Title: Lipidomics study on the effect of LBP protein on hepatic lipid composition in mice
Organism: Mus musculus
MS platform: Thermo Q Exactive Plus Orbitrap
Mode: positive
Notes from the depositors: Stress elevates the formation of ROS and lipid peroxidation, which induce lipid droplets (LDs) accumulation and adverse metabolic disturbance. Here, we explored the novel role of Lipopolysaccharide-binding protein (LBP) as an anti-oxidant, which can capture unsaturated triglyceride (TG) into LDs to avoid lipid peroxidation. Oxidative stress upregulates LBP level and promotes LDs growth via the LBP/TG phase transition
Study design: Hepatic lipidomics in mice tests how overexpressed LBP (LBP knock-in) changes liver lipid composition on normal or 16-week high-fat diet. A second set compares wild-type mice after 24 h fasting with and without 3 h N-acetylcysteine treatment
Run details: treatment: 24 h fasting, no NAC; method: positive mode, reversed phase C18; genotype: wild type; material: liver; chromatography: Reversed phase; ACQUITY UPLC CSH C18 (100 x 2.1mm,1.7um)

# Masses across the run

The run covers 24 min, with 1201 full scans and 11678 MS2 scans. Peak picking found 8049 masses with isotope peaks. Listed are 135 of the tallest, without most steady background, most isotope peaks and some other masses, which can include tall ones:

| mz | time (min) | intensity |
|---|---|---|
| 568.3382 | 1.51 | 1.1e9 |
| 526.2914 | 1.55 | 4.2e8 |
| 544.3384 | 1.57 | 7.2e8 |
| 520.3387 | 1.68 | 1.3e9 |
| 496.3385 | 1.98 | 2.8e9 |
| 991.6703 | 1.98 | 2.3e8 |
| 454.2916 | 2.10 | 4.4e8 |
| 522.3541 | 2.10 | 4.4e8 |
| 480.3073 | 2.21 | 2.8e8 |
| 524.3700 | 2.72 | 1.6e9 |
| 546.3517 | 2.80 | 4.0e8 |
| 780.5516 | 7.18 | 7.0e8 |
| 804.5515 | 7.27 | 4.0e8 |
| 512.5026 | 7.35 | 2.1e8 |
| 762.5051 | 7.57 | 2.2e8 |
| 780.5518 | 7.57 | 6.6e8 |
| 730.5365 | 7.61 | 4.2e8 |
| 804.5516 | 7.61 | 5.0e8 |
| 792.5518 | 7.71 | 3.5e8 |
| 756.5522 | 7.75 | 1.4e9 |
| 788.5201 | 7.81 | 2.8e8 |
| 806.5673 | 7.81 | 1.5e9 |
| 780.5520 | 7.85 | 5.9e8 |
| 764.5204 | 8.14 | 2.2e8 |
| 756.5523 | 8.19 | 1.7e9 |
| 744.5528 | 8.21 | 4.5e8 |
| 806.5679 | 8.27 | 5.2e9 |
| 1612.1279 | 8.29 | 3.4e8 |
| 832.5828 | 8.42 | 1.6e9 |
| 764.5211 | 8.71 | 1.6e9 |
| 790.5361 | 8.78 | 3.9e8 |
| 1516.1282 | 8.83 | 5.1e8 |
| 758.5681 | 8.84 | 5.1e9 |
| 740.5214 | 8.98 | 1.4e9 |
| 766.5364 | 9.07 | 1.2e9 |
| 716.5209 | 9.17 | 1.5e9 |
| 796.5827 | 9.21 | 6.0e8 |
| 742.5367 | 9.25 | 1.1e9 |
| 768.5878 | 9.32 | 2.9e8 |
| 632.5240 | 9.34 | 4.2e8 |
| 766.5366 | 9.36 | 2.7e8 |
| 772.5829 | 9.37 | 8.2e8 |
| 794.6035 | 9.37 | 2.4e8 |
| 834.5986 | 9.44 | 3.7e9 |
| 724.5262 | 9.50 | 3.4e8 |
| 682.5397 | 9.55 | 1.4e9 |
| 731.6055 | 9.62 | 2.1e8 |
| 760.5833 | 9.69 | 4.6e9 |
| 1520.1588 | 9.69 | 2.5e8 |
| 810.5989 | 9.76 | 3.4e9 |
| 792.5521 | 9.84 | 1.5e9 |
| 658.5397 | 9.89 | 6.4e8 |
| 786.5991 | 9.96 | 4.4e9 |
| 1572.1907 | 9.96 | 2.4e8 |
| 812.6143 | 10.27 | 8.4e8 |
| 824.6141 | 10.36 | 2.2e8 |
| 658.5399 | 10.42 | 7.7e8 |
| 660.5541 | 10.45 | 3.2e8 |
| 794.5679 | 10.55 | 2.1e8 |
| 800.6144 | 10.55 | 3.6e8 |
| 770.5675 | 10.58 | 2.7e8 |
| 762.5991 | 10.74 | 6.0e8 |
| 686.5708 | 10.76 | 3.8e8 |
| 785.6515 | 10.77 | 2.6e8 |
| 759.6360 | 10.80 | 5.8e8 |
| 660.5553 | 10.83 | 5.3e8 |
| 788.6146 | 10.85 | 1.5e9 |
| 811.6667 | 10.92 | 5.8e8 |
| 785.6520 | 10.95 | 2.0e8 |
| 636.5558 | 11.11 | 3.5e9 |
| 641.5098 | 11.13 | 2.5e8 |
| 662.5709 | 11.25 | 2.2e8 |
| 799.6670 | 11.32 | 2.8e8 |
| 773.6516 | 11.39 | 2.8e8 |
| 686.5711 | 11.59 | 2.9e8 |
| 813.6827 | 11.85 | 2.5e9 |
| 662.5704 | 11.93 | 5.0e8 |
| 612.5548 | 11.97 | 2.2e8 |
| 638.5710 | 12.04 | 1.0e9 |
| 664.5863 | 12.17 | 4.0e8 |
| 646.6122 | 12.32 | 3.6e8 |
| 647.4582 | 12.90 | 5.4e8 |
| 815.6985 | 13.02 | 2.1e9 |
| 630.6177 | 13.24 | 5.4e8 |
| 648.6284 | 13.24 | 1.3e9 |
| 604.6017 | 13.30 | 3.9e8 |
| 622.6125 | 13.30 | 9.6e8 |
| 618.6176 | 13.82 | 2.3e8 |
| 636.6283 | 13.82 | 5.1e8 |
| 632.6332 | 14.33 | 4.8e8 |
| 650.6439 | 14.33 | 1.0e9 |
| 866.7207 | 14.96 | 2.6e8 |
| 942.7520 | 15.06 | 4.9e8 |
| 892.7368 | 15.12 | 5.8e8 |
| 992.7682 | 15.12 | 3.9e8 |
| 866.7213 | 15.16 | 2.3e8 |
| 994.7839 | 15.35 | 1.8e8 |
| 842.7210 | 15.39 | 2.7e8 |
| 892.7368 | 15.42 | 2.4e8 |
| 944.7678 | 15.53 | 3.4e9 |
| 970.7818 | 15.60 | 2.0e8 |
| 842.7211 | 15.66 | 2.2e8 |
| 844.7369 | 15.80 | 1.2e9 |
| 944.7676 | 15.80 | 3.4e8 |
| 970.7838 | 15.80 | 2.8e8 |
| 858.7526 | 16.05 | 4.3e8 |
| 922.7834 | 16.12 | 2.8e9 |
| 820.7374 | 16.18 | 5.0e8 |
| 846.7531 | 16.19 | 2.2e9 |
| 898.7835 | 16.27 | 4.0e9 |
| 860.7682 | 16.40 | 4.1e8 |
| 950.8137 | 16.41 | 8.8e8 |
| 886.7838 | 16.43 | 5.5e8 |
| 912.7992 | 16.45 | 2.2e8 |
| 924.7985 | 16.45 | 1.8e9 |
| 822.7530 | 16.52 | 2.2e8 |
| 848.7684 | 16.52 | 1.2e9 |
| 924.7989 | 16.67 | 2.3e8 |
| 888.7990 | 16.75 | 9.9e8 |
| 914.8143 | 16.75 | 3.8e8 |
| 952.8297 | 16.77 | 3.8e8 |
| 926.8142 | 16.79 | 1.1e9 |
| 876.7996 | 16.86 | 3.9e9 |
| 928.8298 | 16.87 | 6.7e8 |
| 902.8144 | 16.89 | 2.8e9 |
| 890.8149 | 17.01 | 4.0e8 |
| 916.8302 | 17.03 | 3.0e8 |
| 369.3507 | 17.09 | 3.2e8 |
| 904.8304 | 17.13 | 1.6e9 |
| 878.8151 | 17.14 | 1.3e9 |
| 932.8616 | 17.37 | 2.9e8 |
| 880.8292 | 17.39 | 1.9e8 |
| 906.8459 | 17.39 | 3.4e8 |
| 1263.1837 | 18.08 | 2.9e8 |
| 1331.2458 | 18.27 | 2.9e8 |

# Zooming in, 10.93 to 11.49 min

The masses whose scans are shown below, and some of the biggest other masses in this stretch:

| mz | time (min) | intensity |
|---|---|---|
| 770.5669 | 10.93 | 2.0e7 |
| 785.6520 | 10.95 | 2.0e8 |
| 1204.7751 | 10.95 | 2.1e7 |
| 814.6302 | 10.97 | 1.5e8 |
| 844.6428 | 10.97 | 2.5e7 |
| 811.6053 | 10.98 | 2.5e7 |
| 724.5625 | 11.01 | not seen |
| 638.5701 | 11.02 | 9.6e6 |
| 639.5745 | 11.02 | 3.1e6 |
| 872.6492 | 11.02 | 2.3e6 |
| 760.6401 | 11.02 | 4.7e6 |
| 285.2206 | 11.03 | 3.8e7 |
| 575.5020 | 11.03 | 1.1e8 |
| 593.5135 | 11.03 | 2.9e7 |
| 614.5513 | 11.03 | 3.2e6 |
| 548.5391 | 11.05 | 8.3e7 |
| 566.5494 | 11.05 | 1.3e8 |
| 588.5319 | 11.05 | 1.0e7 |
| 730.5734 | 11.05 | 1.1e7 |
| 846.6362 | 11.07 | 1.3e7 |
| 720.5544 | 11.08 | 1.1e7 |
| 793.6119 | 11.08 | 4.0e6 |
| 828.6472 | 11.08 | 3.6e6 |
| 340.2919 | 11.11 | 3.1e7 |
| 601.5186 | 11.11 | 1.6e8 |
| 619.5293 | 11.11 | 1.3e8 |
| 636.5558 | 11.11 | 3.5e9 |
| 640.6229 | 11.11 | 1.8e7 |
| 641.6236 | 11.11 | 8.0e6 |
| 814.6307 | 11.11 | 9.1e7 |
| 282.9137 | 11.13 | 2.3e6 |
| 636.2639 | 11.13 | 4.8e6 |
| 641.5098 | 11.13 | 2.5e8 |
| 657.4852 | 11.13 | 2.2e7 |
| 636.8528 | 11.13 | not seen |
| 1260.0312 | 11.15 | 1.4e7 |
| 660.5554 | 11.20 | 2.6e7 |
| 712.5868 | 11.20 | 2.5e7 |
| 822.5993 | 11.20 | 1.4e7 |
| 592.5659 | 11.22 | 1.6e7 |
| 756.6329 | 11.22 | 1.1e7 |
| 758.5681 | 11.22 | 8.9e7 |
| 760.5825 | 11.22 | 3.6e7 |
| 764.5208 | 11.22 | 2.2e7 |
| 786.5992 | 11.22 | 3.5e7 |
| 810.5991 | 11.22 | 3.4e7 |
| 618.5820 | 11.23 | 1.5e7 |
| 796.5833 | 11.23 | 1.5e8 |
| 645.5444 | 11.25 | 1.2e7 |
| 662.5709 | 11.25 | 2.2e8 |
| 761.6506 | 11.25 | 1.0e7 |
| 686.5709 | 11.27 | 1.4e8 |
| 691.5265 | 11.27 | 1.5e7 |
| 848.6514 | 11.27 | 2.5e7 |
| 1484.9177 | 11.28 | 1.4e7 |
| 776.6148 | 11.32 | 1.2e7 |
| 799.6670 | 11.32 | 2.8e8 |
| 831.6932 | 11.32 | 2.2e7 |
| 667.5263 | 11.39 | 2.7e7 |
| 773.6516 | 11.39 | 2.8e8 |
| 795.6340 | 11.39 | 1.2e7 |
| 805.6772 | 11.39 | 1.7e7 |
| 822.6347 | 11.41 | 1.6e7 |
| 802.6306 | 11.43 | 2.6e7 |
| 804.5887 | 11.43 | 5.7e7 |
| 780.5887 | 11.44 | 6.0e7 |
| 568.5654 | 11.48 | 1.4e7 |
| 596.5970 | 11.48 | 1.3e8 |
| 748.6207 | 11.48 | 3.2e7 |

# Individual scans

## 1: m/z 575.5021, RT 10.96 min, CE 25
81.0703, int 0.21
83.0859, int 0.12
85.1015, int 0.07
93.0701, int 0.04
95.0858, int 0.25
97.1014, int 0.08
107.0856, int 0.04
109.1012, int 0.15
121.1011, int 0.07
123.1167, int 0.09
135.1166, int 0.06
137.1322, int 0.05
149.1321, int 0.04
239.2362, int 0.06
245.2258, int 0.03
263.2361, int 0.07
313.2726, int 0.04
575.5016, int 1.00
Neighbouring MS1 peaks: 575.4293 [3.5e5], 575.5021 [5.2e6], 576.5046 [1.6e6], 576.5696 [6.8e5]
Ion C37H67O4+, likely [M+H-H2O]+ of C37H68O5; structure open. Confidence 0.91. Class: Glycerolipids.
Annotated peaks:
575.5016 C37H67O4+ (precursor)
245.2258 C18H29+
149.1321 C11H17+
137.1322 C10H17+
135.1166 C10H15+
123.1167 C9H15+
121.1011 C9H13+
109.1012 C8H13+
107.0856 C8H11+
97.1014 C7H13+
95.0858 C7H11+
93.0701 C7H9+
85.1015 C6H13+
83.0859 C6H11+
81.0703 C6H9+

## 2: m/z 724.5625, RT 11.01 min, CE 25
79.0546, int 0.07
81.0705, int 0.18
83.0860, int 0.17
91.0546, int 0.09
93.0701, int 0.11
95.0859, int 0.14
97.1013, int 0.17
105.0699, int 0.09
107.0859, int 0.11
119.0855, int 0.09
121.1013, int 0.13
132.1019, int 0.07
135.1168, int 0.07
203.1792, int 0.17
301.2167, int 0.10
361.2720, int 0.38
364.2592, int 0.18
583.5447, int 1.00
Precursor loses C2H8NO4P to 583.5447. Fragments with one fitting formula: 135.1168 C10H15+, 121.1013 C9H13+, 119.0855 C9H11+, 107.0859 C8H11+, 105.0699 C8H9+, 97.1013 C7H13+, 95.0859 C7H11+, 93.0701 C7H9+, 91.0546 C7H7+, 83.0860 C6H11+, 81.0705 C6H9+, 79.0546 C6H7+. Formula: undetermined. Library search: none.

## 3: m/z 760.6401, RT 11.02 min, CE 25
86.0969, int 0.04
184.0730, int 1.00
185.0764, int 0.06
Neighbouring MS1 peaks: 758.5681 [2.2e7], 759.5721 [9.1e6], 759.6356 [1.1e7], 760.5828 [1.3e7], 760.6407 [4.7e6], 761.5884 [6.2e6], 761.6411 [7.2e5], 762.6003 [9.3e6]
[M+H]+ of SM 38:1;O2, C43H87N2O6P. The selected precursor is its M+1 isotope peak. Confidence 0.93. The spectrum may be mixed.

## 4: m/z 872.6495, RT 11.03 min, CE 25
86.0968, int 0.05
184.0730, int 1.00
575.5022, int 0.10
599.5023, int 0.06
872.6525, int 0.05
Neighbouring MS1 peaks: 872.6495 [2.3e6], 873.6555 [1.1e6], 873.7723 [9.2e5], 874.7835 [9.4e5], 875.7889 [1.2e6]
Best ion formula, uncertain: C50H92NNaO7P+. This ion alone may not settle the call. Confidence 0.63.
Annotated peaks:
872.6525 C50H92NNaO7P+ (precursor)
86.0968 C5H12N+

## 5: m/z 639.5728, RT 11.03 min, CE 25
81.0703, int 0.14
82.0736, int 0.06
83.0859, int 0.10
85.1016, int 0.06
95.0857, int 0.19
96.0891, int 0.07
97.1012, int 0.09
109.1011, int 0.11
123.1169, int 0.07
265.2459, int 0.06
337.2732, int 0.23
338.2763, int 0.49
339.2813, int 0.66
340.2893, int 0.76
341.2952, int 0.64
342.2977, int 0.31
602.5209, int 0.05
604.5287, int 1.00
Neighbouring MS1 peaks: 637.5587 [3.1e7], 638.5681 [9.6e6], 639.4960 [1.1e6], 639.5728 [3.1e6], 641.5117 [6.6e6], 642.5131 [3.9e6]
Ion formula C39H76NO5+; adduct and structure open. The selected precursor is its M+1 isotope peak.

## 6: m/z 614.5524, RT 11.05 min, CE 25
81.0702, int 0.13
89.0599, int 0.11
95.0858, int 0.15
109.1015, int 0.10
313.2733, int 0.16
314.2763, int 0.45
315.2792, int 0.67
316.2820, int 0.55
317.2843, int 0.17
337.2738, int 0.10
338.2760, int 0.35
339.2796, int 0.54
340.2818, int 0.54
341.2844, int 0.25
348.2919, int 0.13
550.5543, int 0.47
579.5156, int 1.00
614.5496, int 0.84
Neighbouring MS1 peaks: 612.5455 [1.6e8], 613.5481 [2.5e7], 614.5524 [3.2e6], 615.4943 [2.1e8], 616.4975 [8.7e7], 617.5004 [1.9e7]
Precursor loses H2O + NH3 to 579.5156. Fragments with one fitting formula: 109.1015 C8H13+, 95.0858 C7H11+, 89.0599 C4H9O2+, 81.0702 C6H9+. Formula: undetermined. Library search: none.

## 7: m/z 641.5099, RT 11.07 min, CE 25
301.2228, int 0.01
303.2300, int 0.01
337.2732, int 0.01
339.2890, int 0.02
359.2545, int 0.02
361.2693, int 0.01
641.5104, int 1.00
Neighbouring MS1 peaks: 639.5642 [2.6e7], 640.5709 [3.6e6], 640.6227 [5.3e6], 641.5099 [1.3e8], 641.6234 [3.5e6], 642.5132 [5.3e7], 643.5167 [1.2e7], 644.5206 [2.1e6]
Ion formula C39H70NaO5+; adduct and structure open. Confidence 0.97. Class: Glycerolipids.
Annotated peaks:
641.5104 C39H70NaO5+ (precursor)
303.2300 C18H32NaO2+

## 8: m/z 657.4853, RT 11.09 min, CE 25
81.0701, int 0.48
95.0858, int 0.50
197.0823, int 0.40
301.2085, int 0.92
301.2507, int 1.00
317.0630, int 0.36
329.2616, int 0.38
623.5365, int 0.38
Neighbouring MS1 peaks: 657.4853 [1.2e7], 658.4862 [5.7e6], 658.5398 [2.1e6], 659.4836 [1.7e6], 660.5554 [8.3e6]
Elutes with scan 7, and the two masses fit one molecule, C39H70O5, as [M+Na]+ there and [M+K]+ here. The ion is then C39H70KO5+.

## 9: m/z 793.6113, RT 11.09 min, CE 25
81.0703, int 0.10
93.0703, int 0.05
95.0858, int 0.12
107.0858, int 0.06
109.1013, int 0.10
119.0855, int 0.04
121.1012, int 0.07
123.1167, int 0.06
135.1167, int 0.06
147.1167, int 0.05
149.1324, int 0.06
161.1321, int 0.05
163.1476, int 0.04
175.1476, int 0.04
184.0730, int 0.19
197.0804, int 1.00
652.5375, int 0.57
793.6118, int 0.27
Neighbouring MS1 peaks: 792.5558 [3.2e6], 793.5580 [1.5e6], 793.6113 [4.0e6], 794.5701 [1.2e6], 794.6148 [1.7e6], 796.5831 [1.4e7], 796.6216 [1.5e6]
Fragments with one fitting formula: 149.1324 C11H17+, 135.1167 C10H15+, 123.1167 C9H15+, 121.1012 C9H13+, 109.1013 C8H13+, 107.0858 C8H11+, 95.0858 C7H11+, 81.0703 C6H9+. Formula: undetermined. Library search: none.

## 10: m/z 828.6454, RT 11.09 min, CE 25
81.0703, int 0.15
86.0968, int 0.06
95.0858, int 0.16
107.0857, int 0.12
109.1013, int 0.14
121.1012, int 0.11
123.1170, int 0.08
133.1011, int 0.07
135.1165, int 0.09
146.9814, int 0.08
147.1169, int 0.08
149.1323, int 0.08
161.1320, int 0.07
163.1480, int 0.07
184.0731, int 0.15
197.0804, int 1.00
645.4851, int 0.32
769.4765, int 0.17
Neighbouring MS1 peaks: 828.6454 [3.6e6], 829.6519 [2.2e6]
Best ion formula, uncertain: C54H86NO5+. A better scan would help confirm this. Confidence 0.72.
Annotated peaks:
197.0804 C10H13O4+
163.1480 C12H19+
161.1320 C12H17+
149.1323 C11H17+
147.1169 C11H15+
135.1165 C10H15+
133.1011 C10H13+
123.1170 C9H15+
121.1012 C9H13+
109.1013 C8H13+
107.0857 C8H11+
95.0858 C7H11+
81.0703 C6H9+

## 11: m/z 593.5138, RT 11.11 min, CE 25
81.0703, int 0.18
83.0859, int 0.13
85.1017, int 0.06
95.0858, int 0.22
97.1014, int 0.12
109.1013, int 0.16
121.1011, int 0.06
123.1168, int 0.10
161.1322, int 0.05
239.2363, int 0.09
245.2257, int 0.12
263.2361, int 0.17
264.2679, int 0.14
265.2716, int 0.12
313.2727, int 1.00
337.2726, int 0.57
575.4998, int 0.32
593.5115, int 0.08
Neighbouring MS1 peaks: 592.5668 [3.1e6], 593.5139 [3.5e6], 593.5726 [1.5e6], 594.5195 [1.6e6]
Elutes with scan 1, and the two masses fit one molecule, C37H68O5, as [M+H-H2O]+ there and [M+H]+ here. The ion is then C37H69O5+.

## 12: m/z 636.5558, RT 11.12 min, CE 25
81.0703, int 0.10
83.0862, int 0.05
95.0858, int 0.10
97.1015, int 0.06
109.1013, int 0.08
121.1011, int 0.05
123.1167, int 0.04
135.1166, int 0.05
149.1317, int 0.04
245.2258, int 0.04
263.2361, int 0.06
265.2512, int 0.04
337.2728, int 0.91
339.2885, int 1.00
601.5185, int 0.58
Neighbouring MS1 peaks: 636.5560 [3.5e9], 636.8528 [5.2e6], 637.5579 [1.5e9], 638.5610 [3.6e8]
Elutes with scan 7, and together they fit one molecule, C39H70O5, as [M+Na]+ there and [M+NH4]+ here. [M+NH4]+ of DG 18:1_18:2, C39H70O5 (rule-based lipid annotation).
Annotated peaks:
601.5185 C39H69O4+ loss of H2O + NH3
339.2885 C21H39O3+
337.2728 C21H37O3+
245.2258 C18H29+
135.1166 C10H15+
121.1011 C9H13+
109.1013 C8H13+
97.1015 C7H13+
95.0858 C7H11+
83.0862 C6H11+
81.0703 C6H9+

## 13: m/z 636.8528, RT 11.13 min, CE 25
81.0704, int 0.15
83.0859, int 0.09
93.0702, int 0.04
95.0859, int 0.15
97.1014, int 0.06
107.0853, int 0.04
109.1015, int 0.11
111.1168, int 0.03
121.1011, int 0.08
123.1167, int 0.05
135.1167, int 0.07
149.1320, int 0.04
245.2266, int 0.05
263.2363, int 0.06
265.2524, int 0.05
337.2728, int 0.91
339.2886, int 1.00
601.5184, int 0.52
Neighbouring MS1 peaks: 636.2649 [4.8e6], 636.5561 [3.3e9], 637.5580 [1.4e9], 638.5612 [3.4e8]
Fragments with one fitting formula: 135.1167 C10H15+, 123.1167 C9H15+, 121.1011 C9H13+, 109.1015 C8H13+, 97.1014 C7H13+, 95.0859 C7H11+, 83.0859 C6H11+, 81.0704 C6H9+. Formula: undetermined. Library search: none.

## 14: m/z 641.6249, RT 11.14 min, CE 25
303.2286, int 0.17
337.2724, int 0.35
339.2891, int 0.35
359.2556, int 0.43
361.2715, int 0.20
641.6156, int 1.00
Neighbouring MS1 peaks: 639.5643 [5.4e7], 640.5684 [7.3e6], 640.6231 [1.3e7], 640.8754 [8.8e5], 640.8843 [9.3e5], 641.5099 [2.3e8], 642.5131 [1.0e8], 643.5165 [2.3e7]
Best ion formula, uncertain: C40H82NO4+. The selected precursor is its M+1 isotope peak. The spectrum may be mixed.

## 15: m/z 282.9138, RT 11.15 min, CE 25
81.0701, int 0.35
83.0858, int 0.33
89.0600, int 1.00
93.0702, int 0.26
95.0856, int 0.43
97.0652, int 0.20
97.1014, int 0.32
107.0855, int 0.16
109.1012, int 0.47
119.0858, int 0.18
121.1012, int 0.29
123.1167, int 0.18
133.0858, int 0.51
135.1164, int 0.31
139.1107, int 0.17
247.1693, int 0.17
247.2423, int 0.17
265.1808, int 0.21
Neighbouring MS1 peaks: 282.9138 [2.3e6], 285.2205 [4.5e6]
Fragments with one fitting formula: 81.0701 C6H9+. Formula: undetermined. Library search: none.

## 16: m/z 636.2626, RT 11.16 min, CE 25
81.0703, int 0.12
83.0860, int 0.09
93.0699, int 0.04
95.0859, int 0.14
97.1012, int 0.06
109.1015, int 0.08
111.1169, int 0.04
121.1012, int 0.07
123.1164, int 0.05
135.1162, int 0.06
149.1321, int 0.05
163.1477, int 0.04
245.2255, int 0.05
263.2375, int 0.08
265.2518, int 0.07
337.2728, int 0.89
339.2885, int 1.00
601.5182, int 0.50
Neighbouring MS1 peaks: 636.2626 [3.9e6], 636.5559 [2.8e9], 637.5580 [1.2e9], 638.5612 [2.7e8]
Fragments with one fitting formula: 121.1012 C9H13+, 109.1015 C8H13+, 97.1012 C7H13+, 95.0859 C7H11+, 83.0860 C6H11+, 81.0703 C6H9+. Formula: undetermined. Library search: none. The spectrum may be mixed.

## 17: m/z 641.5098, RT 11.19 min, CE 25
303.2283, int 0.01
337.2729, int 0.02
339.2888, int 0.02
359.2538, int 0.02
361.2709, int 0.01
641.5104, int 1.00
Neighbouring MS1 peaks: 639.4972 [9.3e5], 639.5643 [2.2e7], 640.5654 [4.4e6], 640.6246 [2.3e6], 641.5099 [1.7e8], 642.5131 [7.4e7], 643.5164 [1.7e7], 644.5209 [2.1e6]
Comes out with scan 12, and the two masses fit one molecule, C39H70O5, as [M+NH4]+ there and [M+Na]+ here. So this ion is probably C39H70NaO5+.
Annotated peaks:
641.5104 C39H70NaO5+ (precursor)
361.2709 C21H38NaO3+

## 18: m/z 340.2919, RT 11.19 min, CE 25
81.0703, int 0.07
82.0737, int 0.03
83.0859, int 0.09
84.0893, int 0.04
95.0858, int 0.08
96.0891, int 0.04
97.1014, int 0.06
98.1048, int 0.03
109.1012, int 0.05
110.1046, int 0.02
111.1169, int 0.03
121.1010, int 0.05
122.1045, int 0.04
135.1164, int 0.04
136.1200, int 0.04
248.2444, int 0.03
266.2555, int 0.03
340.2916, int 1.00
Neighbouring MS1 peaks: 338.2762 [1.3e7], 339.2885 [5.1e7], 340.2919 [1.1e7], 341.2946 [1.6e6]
[M+H-H2O]+ of MG 18:1, C21H40O4. The selected precursor is its M+1 isotope peak. Confidence 0.91.

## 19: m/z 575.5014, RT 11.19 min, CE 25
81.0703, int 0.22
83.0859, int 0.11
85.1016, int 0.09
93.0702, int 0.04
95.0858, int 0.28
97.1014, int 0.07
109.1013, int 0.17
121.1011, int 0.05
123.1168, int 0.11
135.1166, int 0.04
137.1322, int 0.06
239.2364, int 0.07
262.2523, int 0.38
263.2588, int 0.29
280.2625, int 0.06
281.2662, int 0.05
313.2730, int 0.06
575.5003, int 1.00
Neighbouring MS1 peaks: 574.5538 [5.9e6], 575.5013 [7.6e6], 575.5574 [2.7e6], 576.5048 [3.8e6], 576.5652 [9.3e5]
Fragments with one fitting formula: 137.1322 C10H17+, 135.1166 C10H15+, 123.1168 C9H15+, 121.1011 C9H13+, 109.1013 C8H13+, 97.1014 C7H13+, 95.0858 C7H11+, 93.0702 C7H9+, 85.1016 C6H13+, 83.0859 C6H11+, 81.0703 C6H9+. Formula: undetermined. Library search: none.

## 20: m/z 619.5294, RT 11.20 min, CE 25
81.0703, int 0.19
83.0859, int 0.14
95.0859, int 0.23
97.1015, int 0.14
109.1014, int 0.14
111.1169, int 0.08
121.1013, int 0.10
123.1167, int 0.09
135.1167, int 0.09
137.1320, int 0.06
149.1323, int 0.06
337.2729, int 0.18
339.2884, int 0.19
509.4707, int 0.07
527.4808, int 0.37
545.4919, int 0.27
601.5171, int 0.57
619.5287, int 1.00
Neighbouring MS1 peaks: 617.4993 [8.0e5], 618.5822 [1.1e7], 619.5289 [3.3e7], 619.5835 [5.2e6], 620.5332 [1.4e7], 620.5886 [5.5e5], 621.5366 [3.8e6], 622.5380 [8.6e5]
Appears at about the same time as scan 12, and together they fit one molecule, C39H70O5, as [M+NH4]+ there and [M+H]+ here. So this ion is probably C39H71O5+.
Annotated peaks:
619.5287 C39H71O5+ (precursor)
545.4919 C36H65O3+ loss of C3H6O2
527.4808 C36H63O2+ loss of C3H8O3
509.4707 C36H61O+
337.2729 C21H37O3+
149.1323 C11H17+
137.1320 C10H17+
135.1167 C10H15+
123.1167 C9H15+
121.1013 C9H13+
111.1169 C8H15+
109.1014 C8H13+
97.1015 C7H13+
95.0859 C7H11+
83.0859 C6H11+
81.0703 C6H9+

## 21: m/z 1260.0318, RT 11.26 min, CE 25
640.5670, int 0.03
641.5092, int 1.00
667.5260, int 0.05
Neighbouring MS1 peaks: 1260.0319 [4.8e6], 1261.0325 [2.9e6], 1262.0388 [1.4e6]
Comes out with scan 7, and together they fit one molecule, C39H70O5, as [M+Na]+ there and [2M+Na]+ here. The ion is then C78H140NaO10+.

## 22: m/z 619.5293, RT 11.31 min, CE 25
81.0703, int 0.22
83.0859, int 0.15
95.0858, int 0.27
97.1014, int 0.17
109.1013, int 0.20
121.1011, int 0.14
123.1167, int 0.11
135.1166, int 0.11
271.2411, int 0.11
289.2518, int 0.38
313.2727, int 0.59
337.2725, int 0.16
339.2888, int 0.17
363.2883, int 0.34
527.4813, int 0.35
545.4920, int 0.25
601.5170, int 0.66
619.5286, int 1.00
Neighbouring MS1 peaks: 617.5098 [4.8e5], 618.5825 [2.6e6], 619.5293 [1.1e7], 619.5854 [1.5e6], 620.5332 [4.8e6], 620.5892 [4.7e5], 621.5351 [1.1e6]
Comes out with scan 12, and together they fit one molecule, C39H70O5, as [M+NH4]+ there and [M+H]+ here. The ion is then C39H71O5+.
Annotated peaks:
619.5286 C39H71O5+ (precursor)
545.4920 C36H65O3+ loss of C3H6O2
527.4813 C36H63O2+ loss of C3H8O3
363.2883 C23H39O3+
339.2888 C21H39O3+
289.2518 C20H33O+
135.1166 C10H15+
123.1167 C9H15+
121.1011 C9H13+
109.1013 C8H13+
97.1014 C7H13+
95.0858 C7H11+
83.0859 C6H11+
81.0703 C6H9+

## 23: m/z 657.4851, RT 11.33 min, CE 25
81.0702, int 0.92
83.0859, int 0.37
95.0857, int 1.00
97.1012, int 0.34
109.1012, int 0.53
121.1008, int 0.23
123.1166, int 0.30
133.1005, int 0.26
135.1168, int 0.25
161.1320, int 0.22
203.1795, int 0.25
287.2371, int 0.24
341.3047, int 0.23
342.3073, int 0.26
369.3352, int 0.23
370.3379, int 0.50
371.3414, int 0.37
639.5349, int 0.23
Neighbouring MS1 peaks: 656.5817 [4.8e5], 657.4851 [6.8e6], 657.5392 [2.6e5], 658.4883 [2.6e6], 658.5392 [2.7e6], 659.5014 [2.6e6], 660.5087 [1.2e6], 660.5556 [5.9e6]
This mass peaks at the same time as that of scan 12, and the two masses fit one molecule, C39H70O5, as [M+NH4]+ there and [M+K]+ here. So this ion is probably C39H70KO5+.
Annotated peaks:
369.3352 C23H45O3+
341.3047 C21H41O3+
287.2371 C20H31O+
203.1795 C15H23+
161.1320 C12H17+
135.1168 C10H15+
133.1005 C10H13+
123.1166 C9H15+
121.1008 C9H13+
109.1012 C8H13+
97.1012 C7H13+
95.0857 C7H11+
83.0859 C6H11+
81.0702 C6H9+

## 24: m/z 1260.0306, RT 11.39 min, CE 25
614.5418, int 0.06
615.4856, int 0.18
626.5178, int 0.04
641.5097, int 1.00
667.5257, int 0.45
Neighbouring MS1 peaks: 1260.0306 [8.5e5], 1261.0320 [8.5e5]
This mass peaks at the same time as that of scan 7, and together they fit one molecule, C39H70O5, as [M+Na]+ there and [2M+Na]+ here. That would make the ion C78H140NaO10+.

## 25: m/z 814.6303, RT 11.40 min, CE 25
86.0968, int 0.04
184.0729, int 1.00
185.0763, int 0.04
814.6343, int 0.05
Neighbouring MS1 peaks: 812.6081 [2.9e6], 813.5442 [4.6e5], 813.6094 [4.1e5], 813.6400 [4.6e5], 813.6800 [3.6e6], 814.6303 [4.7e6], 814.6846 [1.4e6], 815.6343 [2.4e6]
Lipid: PC 38:2 (C46H88NO8P, [M+H]+).
Annotated peaks:
814.6343 C46H89NO8P+ (precursor)
184.0729 C5H15NO4P+

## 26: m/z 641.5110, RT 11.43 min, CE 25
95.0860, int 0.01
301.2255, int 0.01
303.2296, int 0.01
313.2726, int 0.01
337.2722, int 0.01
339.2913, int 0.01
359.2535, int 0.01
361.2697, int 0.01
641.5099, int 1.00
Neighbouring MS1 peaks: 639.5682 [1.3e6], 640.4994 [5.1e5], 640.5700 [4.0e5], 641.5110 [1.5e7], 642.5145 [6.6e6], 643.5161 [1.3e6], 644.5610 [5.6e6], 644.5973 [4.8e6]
This mass peaks at the same time as that of scan 12, and together they fit one molecule, C39H70O5, as [M+NH4]+ there and [M+Na]+ here. The ion is then C39H70NaO5+.
Annotated peaks:
641.5099 C39H70NaO5+ (precursor)
339.2913 C21H39O3+
337.2722 C19H38NaO3+
303.2296 C18H32NaO2+
95.0860 C7H11+

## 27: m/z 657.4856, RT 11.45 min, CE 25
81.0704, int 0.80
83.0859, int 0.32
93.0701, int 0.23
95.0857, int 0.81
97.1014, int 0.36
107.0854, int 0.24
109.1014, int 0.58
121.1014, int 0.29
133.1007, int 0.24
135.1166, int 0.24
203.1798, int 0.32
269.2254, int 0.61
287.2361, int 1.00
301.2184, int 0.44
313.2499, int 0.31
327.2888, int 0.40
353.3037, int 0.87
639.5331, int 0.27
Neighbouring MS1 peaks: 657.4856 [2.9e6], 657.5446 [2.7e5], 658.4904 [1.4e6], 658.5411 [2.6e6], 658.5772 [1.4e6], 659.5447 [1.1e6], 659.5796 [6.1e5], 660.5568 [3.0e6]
This mass peaks at the same time as that of scan 12, and the two masses fit one molecule, C39H70O5, as [M+NH4]+ there and [M+K]+ here. From this scan alone: Fragments with one fitting formula: 135.1166 C10H15+, 133.1007 C10H13+, 121.1014 C9H13+, 109.1014 C8H13+, 107.0854 C8H11+, 97.1014 C7H13+, 95.0857 C7H11+, 93.0701 C7H9+, 83.0859 C6H11+, 81.0704 C6H9+. Formula: undetermined. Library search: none.

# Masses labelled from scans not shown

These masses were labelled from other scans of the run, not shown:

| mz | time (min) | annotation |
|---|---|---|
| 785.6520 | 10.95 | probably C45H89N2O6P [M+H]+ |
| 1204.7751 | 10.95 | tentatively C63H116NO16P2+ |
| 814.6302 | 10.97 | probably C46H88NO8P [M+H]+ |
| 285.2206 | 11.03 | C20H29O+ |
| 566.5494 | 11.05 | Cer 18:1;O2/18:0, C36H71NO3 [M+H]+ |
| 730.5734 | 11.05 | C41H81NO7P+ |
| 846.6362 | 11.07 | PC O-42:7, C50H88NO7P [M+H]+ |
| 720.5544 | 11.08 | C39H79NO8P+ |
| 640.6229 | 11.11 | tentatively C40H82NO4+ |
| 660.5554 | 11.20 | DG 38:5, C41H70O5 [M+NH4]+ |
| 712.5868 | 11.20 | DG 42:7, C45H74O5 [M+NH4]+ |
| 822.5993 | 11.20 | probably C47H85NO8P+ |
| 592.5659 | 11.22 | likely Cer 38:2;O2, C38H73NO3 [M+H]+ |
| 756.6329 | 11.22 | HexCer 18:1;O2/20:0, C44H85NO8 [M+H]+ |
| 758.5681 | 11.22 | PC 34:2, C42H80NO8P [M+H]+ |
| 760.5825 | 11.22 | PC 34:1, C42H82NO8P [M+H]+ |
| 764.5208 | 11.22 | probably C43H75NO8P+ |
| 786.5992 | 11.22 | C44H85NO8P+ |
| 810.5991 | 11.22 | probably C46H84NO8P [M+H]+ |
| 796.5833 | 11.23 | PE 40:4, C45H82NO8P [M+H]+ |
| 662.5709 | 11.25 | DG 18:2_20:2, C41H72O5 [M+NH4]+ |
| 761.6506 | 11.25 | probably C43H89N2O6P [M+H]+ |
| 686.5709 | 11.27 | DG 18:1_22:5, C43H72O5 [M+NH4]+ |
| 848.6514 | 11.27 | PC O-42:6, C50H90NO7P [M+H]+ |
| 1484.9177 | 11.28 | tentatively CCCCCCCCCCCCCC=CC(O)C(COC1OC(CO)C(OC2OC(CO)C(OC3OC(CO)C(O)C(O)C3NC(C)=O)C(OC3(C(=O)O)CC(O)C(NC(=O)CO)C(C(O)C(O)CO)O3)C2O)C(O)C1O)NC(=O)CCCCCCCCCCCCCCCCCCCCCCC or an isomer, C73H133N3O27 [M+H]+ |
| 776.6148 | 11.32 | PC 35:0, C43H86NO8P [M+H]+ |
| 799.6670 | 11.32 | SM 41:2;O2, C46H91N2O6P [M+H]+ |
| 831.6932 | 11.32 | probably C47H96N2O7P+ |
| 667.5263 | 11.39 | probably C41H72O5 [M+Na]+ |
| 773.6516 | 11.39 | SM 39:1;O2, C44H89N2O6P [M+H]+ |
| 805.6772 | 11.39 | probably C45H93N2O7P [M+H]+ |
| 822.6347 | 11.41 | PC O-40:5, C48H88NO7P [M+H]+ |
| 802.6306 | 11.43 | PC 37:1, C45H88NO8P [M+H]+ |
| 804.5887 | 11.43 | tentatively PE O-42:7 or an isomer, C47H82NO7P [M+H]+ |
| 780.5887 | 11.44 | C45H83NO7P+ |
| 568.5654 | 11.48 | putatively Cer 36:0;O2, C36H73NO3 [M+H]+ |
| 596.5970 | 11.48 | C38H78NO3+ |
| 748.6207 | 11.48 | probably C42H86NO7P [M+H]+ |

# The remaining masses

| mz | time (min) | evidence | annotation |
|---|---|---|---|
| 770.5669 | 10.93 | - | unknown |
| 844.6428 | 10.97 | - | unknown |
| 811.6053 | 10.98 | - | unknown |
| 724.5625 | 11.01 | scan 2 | unknown |
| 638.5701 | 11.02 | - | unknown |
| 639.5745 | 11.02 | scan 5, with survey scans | probably an isotope peak of 638.5701 |
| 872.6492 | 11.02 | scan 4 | tentatively C50H92NNaO7P+ |
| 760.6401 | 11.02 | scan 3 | perhaps an isotope peak of C43H88N2O6P+ |
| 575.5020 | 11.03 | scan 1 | probably C37H68O5 [M+H-H2O]+ |
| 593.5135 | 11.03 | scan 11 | probably C37H69O5+ |
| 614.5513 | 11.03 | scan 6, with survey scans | probably an isotope peak of 610.5399 |
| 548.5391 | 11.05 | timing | probably [M+H-H2O]+ of the molecule that gives 566.5494 (Cer 18:1;O2/18:0) |
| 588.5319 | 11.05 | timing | probably [M+Na]+ of the molecule that gives 566.5494 (Cer 18:1;O2/18:0) |
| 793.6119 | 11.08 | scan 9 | unknown |
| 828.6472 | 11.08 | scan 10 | tentatively C54H86NO5+ |
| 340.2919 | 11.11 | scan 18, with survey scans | probably an isotope peak of 339.2886 |
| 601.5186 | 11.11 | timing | probably [M+H-H2O]+ of the molecule that gives 636.5558 (DG 18:1_18:2) |
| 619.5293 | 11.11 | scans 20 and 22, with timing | probably [M+H]+ of the molecule that gives 636.5558 (DG 18:1_18:2) |
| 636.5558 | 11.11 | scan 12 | DG 18:1_18:2, C39H70O5 [M+NH4]+ |
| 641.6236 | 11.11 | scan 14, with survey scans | probably an isotope peak of 640.6229 |
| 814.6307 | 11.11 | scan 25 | PC 38:2, C46H88NO8P [M+H]+ |
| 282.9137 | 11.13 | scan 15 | unknown |
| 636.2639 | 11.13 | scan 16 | unknown |
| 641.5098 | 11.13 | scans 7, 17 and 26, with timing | probably [M+Na]+ of the molecule that gives 636.5558 (DG 18:1_18:2) |
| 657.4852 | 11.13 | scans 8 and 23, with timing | probably [M+K]+ of the molecule that gives 636.5558 (DG 18:1_18:2) |
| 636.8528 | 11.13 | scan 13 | unknown |
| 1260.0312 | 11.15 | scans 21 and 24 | tentatively C78H140NaO10+ (the spectrum may be mixed) |
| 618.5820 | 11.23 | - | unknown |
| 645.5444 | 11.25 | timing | probably [M+H]+ of the molecule that gives 662.5709 (DG 18:2_20:2) |
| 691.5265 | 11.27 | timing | probably [M+Na]+ of the molecule that gives 686.5709 (DG 18:1_22:5) |
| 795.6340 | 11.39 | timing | probably [M+Na]+ of the molecule that gives 773.6516 (SM 39:1;O2) |

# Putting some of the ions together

- At 11.05 min, 3 masses probably come from one molecule, Cer 18:1;O2/18:0 (C36H71NO3): 566.5494 [M+H]+, 588.5319 [M+Na]+ and 548.5391 [M+H-H2O]+.
- At 11.11 min, 5 masses probably come from one molecule, DG 18:1_18:2 (C39H70O5): 636.5558 [M+NH4]+, 619.5293 [M+H]+, 641.5098 [M+Na]+, 657.4852 [M+K]+ and 601.5186 [M+H-H2O]+.
- At 11.25 min, 2 masses probably come from one molecule, DG 18:2_20:2 (C41H72O5): 662.5709 [M+NH4]+ and 645.5444 [M+H]+.
- At 11.27 min, 2 masses probably come from one molecule, DG 18:1_22:5 (C43H72O5): 686.5709 [M+NH4]+ and 691.5265 [M+Na]+.
- At 11.39 min, 2 masses probably come from one molecule, SM 39:1;O2 (C44H89N2O6P): 773.6516 [M+H]+ and 795.6340 [M+Na]+.